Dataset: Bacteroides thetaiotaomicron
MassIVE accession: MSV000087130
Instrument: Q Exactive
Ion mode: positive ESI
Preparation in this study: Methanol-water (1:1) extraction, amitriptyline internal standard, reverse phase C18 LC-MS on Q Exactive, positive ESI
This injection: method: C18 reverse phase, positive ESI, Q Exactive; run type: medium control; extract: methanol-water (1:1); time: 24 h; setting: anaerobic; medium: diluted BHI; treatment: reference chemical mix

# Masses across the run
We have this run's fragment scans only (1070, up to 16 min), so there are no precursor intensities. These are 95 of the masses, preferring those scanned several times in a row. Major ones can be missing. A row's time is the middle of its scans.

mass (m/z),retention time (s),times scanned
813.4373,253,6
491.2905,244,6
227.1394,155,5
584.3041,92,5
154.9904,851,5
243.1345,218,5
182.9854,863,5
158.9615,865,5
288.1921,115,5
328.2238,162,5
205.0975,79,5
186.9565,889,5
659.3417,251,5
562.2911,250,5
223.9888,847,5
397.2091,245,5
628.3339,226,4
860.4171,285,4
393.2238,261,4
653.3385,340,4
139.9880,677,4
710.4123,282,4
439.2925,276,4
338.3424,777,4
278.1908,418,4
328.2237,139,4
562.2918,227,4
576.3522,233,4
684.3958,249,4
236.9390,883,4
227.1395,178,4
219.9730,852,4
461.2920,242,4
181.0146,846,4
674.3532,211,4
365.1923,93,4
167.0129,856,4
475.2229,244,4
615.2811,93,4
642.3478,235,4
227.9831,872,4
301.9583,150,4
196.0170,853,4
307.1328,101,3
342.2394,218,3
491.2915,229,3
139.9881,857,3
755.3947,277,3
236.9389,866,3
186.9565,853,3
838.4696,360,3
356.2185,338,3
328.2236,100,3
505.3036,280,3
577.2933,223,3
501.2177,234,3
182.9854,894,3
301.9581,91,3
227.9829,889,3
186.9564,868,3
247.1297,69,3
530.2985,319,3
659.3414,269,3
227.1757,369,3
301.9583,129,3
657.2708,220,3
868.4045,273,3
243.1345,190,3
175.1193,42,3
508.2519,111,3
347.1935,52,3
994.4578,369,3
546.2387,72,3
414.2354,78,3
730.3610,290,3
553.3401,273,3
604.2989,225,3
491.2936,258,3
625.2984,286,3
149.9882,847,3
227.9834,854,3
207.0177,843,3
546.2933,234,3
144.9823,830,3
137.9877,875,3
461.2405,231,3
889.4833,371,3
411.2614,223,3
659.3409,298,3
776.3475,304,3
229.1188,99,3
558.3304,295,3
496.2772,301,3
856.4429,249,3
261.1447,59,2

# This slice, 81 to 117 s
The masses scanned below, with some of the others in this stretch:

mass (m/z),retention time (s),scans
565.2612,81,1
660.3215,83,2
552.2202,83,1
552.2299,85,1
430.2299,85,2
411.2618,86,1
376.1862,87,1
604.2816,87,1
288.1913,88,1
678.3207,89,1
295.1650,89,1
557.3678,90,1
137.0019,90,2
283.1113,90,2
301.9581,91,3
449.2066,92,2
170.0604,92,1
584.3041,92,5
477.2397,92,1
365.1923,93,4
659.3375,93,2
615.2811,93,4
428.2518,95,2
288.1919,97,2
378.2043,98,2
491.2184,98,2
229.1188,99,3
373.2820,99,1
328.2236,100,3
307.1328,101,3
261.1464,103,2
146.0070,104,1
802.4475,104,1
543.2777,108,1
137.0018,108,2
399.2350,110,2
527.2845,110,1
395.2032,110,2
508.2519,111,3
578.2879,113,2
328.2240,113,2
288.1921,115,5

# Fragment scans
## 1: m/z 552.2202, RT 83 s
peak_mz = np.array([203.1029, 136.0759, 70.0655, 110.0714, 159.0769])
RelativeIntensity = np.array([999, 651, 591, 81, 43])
Small ions: 136.0759 C8H10NO+, 110.0714 C5H8N3+, 70.0655 C4H8N+. Possible markers: 136.0759 (tyrosine immonium), 70.0655 (proline immonium). Tentative formulas, best first: C25H34N3O11+, score 0.25.

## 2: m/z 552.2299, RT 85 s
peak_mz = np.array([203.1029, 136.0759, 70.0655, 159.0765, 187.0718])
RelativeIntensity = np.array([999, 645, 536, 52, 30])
[M+H]+ of C24H33N5O10; a weak lead is CC(NC(=O)C(N)CC(=O)O)C(=O)NC(Cc1ccc(O)cc1)C(=O)N1CCCC1C(=O)NC(CO)C(=O)O or something close to it.
Peak assignments: 70.0655 C4H8N+ | 136.0759 C8H10NO+ | 159.0765 C6H11N2O3+ | 203.1029 C8H15N2O4+
Chance of each structure for C24H33N5O10 [M+H]+: CC(NC(=O)C(N)CC(=O)O)C(=O)NC(Cc1ccc(O)cc1)C(=O)N1CCCC1C(=O)NC(CO)C(=O)O 0.24 | NCC(=O)NC(CCC(=O)O)C(=O)NC(Cc1ccc(O)cc1)C(=O)N1CCCC1C(=O)NC(CO)C(=O)O (in silico) 0.03 | something else 0.73

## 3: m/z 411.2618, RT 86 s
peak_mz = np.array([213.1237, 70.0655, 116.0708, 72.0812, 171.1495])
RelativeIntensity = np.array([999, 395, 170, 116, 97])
Likely CC(C)C(N)C(=O)NC(C(=O)N1CCCC1C(=O)N1CCCC1C(=O)O)C(C)C or a close isomer (C20H34N4O5, [M+H]+).
Peak assignments: 70.0655 C4H8N+ | 72.0812 C4H10N+ | 116.0708 C5H10NO2+ | 171.1495 C9H19N2O+ | 213.1237 C10H17N2O3+ (loss of C10H18N2O2)

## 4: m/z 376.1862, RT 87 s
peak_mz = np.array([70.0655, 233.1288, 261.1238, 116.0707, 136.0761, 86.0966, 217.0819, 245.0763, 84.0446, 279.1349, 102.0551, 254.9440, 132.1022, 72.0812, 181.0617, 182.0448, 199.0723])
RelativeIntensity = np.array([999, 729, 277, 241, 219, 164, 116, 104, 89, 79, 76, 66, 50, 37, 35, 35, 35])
[M+H]+ of C19H25N3O5; a weak lead is Pro-Tyr-Pro, O=C(NC(Cc1ccc(O)cc1)C(=O)N1CCCC1C(=O)O)C1CCCN1 or something close to it.
Peak assignments: 70.0655 C4H8N+ | 84.0446 C4H6NO+ | 86.0966 C5H12N+ | 102.0551 C4H8NO2+ | 116.0707 C5H10NO2+ | 132.1022 C6H14NO2+ | 136.0761 C8H10NO+ | 217.0819 C8H13N2O5+ (loss of C11H13N) | 233.1288 C13H17N2O2+ (loss of C6H9NO3) | 261.1238 C14H17N2O3+ (loss of C5H9NO2) | 279.1349 C14H19N2O4+ (loss of C5H7NO)

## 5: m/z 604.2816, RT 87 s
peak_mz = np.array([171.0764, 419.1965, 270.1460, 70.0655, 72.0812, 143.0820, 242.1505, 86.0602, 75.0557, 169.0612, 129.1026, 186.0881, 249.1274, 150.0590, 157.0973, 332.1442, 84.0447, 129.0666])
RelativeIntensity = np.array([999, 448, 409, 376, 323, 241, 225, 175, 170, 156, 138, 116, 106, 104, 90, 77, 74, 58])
Small ions: 171.0764 C7H11N2O3+, 169.0612 C7H9N2O3+, 157.0973 C7H13N2O2+, 143.0820 C6H11N2O2+, 129.1026 C6H13N2O+, 86.0602 C4H8NO+, 84.0447 C4H6NO+, 75.0557 C2H7N2O+, 72.0812 C4H10N+, 70.0655 C4H8N+. Possible markers: 70.0655 (proline immonium). Tentative formulas, best first: C37H38N3O5+, score 0.12; C29H42N5O7S+, score 0.08.

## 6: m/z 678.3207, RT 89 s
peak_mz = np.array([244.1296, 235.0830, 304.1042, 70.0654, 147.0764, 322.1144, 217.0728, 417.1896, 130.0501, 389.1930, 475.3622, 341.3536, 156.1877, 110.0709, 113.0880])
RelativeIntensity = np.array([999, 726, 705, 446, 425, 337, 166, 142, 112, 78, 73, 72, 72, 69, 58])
Tentative composition C29H44N9O10+.
Peak assignments: 70.0654 C4H8N+ | 110.0709 C5H8N3+ | 130.0501 C5H8NO3+ | 147.0764 C5H11N2O3+ | 217.0728 C10H9N4O2+ | 235.0830 C10H11N4O3+ | 244.1296 C10H18N3O4+

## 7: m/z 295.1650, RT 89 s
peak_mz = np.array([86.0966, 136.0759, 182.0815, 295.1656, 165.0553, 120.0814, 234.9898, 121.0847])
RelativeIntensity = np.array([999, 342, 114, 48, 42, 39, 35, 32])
[M+H]+ of C15H22N2O4; a weak lead is H-Leu-Tyr-OH, CC(C)CC(N)C(=O)NC(Cc1ccc(O)cc1)C(=O)O or something close to it.
Peak assignments: 86.0966 C5H12N+ | 136.0759 C8H10NO+ (loss of C7H13NO3) | 165.0553 C9H9O3+ (loss of C6H14N2O) | 182.0815 C9H12NO3+ (loss of C6H11NO) | 295.1656 precursor

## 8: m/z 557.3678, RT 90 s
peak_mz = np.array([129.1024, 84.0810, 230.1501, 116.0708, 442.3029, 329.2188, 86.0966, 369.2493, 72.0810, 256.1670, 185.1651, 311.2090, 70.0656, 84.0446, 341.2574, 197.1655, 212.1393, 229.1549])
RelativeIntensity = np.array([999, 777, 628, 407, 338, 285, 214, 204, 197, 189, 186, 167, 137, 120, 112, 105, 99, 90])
[M+H]+ of C26H48N6O7; a weak lead is CCC(C)C(NC(=O)C(NC(=O)C(CCCCN)NC(=O)C(N)C(C)O)C(C)C)C(=O)N1CCCC1C(=O)O or something close to it.
Peak assignments: 70.0656 C4H8N+ | 72.0810 C4H10N+ | 84.0446 C4H6NO+ | 84.0810 C5H10N+ | 86.0966 C5H12N+ | 116.0708 C5H10NO2+ | 129.1024 C6H13N2O+ | 185.1651 C10H21N2O+ | 197.1655 C11H21N2O+ | 212.1393 C10H18N3O2+ | 229.1549 C11H21N2O3+ | 230.1501 C10H20N3O3+ | 311.2090 C15H27N4O3+ | 329.2188 C15H29N4O4+ | 369.2493 C18H33N4O4+ (loss of C8H16N2O3) | 442.3029 C21H40N5O5+ (loss of C5H9NO2)
Chance of each structure for C26H48N6O7 [M+H]+: CCC(C)C(NC(=O)C(NC(=O)C(CCCCN)NC(=O)C(N)C(C)O)C(C)C)C(=O)N1CCCC1C(=O)O 0.14 | something else 0.86

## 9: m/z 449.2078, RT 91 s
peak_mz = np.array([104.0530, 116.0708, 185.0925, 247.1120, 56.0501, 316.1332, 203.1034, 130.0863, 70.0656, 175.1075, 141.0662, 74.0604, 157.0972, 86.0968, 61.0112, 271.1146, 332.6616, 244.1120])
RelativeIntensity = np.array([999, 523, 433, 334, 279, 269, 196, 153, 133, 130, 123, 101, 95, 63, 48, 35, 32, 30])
[M+H]+ of C18H32N4O7S; a weak lead is CSCCC(NC(=O)C(NC(=O)C(N)C(C)O)C(C)O)C(=O)N1CCCC1C(=O)O or something close to it.
Peak assignments: 56.0501 C3H6N+ | 61.0112 C2H5S+ | 70.0656 C4H8N+ | 74.0604 C3H8NO+ | 86.0968 C5H12N+ | 104.0530 C4H10NS+ | 116.0708 C5H10NO2+ | 130.0863 C6H12NO2+ | 141.0662 C6H9N2O2+ | 157.0972 C7H13N2O2+ | 175.1075 C7H15N2O3+ | 185.0925 C8H13N2O3+ | 203.1034 C8H15N2O4+ | 247.1120 C10H19N2O3S+ | 316.1332 C13H22N3O4S+ (loss of C5H11NO3)

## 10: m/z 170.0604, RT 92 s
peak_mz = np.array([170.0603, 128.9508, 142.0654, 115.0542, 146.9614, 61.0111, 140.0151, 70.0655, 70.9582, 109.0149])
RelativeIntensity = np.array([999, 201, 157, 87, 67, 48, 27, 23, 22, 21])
[M+H-H2O]+ of C11H9NO2; best candidate, uncertain: Indoleacrylic acid, O=C(O)C=Cc1c[nH]c2ccccc12.

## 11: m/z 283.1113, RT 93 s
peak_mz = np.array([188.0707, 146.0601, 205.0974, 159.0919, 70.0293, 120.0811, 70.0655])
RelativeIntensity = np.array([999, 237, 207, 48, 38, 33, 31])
Tentative formulas, best first: C13H19N2O3S+, score 0.80. Top candidate: [M+H]+ of C13H18N2O3S. Under C13H19N2O3S+: assigned ions: 205.0974 C11H13N2O2+, 188.0707 C11H10NO2+, 159.0919 C10H11N2+, 146.0601 C9H8NO+.

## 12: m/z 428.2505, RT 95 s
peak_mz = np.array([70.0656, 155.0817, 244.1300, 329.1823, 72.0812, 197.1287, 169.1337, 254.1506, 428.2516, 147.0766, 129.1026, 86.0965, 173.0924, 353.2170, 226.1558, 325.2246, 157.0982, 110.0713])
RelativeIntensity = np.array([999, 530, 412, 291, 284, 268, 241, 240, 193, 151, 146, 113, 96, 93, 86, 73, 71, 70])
[M+H]+ of C19H33N5O6; a weak lead is CC(C)C(N)C(=O)N1CCCC1C(=O)NCC(=O)NC(C(=O)NCC(=O)O)C(C)C or something close to it. A better scan would help confirm this.
Peak assignments: 70.0656 C4H8N+ | 72.0812 C4H10N+ | 86.0965 C5H12N+ | 110.0713 C5H8N3+ | 129.1026 C6H13N2O+ | 147.0766 C5H11N2O3+ | 155.0817 C7H11N2O2+ | 157.0982 C7H13N2O2+ | 169.1337 C9H17N2O+ | 173.0924 C7H13N2O3+ | 197.1287 C10H17N2O2+ | 226.1558 C11H20N3O2+ | 244.1300 C10H18N3O4+ (loss of C9H16N2O2) | 254.1506 C12H20N3O3+ (loss of C7H14N2O3) | 325.2246 C16H29N4O3+ (loss of C3H5NO3) | 329.1823 C14H25N4O5+ (loss of C5H9NO) | 428.2516 precursor

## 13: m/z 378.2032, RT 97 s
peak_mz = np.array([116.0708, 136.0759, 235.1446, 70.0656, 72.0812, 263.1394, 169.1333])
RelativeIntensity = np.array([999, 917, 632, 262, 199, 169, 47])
Ion C19H28N3O5+, likely [M+H]+ of C19H27N3O5; structure open.
Peak assignments: 70.0656 C4H8N+ | 72.0812 C4H10N+ | 116.0708 C5H10NO2+ | 136.0759 C8H10NO+ | 169.1333 C9H17N2O+ | 235.1446 C13H19N2O2+ (loss of C6H9NO3) | 263.1394 C14H19N2O3+ (loss of C5H9NO2)
Chance of each structure for C19H27N3O5 [M+H]+: Val-Tyr-Pro, CC(C)C(N)C(=O)NC(Cc1ccc(O)cc1)C(=O)N1CCCC1C(=O)O 0.27 | Tyr-Val-Pro, CC(C)C(NC(=O)C(N)Cc1ccc(O)cc1)C(=O)N1CCCC1C(=O)O 0.20 | something else 0.53

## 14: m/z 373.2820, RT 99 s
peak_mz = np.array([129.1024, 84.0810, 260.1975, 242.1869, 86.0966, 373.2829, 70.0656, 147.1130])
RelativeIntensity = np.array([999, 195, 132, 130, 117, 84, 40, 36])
[M+H]+ of C18H36N4O4; a weak lead is Lys-Ile-Leu, CCC(C)C(NC(=O)C(N)CCCCN)C(=O)NC(CC(C)C)C(=O)O or something close to it. Class: Polypeptides.
Peak assignments: 70.0656 C4H8N+ | 84.0810 C5H10N+ | 86.0966 C5H12N+ | 129.1024 C6H13N2O+ | 242.1869 C12H24N3O2+ (loss of C6H13NO2) | 260.1975 C12H26N3O3+ (loss of C6H11NO) | 373.2829 precursor

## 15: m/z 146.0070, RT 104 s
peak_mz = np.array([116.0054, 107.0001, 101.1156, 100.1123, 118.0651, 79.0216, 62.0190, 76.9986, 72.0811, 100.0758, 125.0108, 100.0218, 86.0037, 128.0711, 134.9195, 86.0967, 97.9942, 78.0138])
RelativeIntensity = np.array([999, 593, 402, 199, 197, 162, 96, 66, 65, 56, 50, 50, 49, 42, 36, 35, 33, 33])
No annotation.

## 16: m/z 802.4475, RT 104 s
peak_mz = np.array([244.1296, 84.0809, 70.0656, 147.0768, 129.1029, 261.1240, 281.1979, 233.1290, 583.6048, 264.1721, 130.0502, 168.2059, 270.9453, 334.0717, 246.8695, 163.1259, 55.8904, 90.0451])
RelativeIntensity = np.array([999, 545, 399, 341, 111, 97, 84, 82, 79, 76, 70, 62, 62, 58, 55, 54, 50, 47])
[M+H]+ of C38H59N9O10; a weak lead is CC(NC(=O)C(N)CCCCN)C(=O)NC(C(=O)N1CCCC1C(=O)NC(Cc1ccc(O)cc1)C(=O)N1CCCC1C(=O)NC(CCC(N)=O)C(=O)O)C(C)C or something close to it. Class: Carboxylic acids and derivatives.
Peak assignments: 70.0656 C4H8N+ | 84.0809 C5H10N+ | 129.1029 C6H13N2O+ | 130.0502 C5H8NO3+ | 147.0768 C5H11N2O3+ | 233.1290 C13H17N2O2+ | 244.1296 C10H18N3O4+ | 261.1240 C14H17N2O3+ | 281.1979 C14H25N4O2+

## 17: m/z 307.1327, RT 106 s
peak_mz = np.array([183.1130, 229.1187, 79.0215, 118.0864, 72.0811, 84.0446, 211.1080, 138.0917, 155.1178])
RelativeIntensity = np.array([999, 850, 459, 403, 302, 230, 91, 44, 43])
Tentative formulas, best first: C12H23N2O5S+, score 0.81. Top candidate: [M+H]+ of C12H22N2O5S. Under C12H23N2O5S+: peaks explained: 229.1187 C10H17N2O4+, 211.1080 C10H15N2O3+, 183.1130 C9H15N2O2+, 155.1178 C8H15N2O+, 138.0917 C8H12NO+, 118.0864 C5H12NO2+, 84.0446 C4H6NO+, 79.0215 C2H7OS+, 72.0811 C4H10N+.

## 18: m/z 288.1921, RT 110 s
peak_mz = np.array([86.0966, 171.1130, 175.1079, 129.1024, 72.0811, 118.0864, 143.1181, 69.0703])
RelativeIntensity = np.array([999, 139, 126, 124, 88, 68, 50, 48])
[M+H]+ of C13H25N3O4; a weak lead is Ile-Gly-Val, CCC(C)C(N)C(=O)NCC(=O)NC(C(=O)O)C(C)C or something close to it.
Peak assignments: 69.0703 C5H9+ | 72.0811 C4H10N+ | 86.0966 C5H12N+ | 118.0864 C5H12NO2+ (loss of C8H14N2O2) | 129.1024 C6H13N2O+ (loss of C7H13NO3) | 143.1181 C7H15N2O+ (loss of C6H11NO3) | 171.1130 C8H15N2O2+ (loss of C5H11NO2) | 175.1079 C7H15N2O3+ (loss of C6H11NO)

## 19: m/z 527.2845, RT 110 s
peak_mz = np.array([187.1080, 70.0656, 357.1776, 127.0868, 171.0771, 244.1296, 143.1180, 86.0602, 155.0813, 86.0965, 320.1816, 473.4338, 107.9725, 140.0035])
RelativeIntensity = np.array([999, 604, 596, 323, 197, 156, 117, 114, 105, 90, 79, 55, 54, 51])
Ion C23H39N6O8+, likely [M+H]+ of C23H38N6O8; structure open.
Peak assignments: 70.0656 C4H8N+ | 86.0602 C4H8NO+ | 86.0965 C5H12N+ | 127.0868 C6H11N2O+ | 143.1180 C7H15N2O+ | 155.0813 C7H11N2O2+ | 171.0771 C7H11N2O3+ | 187.1080 C8H15N2O3+ | 244.1296 C10H18N3O4+ | 320.1816 C13H26N3O6+ | 357.1776 C15H25N4O6+ (loss of C8H14N2O2)

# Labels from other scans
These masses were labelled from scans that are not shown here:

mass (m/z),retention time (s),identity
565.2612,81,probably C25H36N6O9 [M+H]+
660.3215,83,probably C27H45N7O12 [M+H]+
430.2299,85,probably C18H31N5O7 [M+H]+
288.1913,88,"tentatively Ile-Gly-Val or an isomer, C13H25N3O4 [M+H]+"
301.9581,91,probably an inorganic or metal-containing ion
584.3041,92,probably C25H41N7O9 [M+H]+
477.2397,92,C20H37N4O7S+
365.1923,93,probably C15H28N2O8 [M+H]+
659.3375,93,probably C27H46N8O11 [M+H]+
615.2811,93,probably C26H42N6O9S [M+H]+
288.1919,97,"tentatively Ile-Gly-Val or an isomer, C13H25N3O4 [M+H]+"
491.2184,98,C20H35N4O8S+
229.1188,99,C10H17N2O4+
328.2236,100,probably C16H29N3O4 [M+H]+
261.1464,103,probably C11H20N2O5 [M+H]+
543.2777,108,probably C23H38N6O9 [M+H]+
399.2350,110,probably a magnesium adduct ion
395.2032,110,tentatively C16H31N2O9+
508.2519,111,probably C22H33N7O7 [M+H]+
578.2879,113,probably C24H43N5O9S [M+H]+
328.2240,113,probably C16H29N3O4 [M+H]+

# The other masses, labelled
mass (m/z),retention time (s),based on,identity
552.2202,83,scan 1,unassigned
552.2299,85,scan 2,"tentatively CC(NC(=O)C(N)CC(=O)O)C(=O)NC(Cc1ccc(O)cc1)C(=O)N1CCCC1C(=O)NC(CO)C(=O)O or an isomer, C24H33N5O10 [M+H]+"
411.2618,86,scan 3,"likely CC(C)C(N)C(=O)NC(C(=O)N1CCCC1C(=O)N1CCCC1C(=O)O)C(C)C or an isomer, C20H34N4O5 [M+H]+"
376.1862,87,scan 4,"tentatively Pro-Tyr-Pro or an isomer, C19H25N3O5 [M+H]+"
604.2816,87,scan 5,unassigned
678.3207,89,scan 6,tentatively C29H44N9O10+
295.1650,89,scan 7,"tentatively H-Leu-Tyr-OH or an isomer, C15H22N2O4 [M+H]+"
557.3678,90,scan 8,"tentatively CCC(C)C(NC(=O)C(NC(=O)C(CCCCN)NC(=O)C(N)C(C)O)C(C)C)C(=O)N1CCCC1C(=O)O or an isomer, C26H48N6O7 [M+H]+"
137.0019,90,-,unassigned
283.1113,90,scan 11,unassigned
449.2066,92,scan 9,"tentatively CSCCC(NC(=O)C(NC(=O)C(N)C(C)O)C(C)O)C(=O)N1CCCC1C(=O)O or an isomer, C18H32N4O7S [M+H]+"
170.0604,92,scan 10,"tentatively Indoleacrylic acid, C11H9NO2 [M+H-H2O]+"
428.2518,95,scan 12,"tentatively CC(C)C(N)C(=O)N1CCCC1C(=O)NCC(=O)NC(C(=O)NCC(=O)O)C(C)C or an isomer, C19H33N5O6 [M+H]+"
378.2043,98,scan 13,probably C19H27N3O5 [M+H]+
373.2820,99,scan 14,"tentatively Lys-Ile-Leu or an isomer, C18H36N4O4 [M+H]+"
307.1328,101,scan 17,unassigned
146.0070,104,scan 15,unassigned
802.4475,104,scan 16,"tentatively CC(NC(=O)C(N)CCCCN)C(=O)NC(C(=O)N1CCCC1C(=O)NC(Cc1ccc(O)cc1)C(=O)N1CCCC1C(=O)NC(CCC(N)=O)C(=O)O)C(C)C or an isomer, C38H59N9O10 [M+H]+"
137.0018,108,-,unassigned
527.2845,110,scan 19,probably C23H38N6O8 [M+H]+
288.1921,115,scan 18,"tentatively Ile-Gly-Val or an isomer, C13H25N3O4 [M+H]+"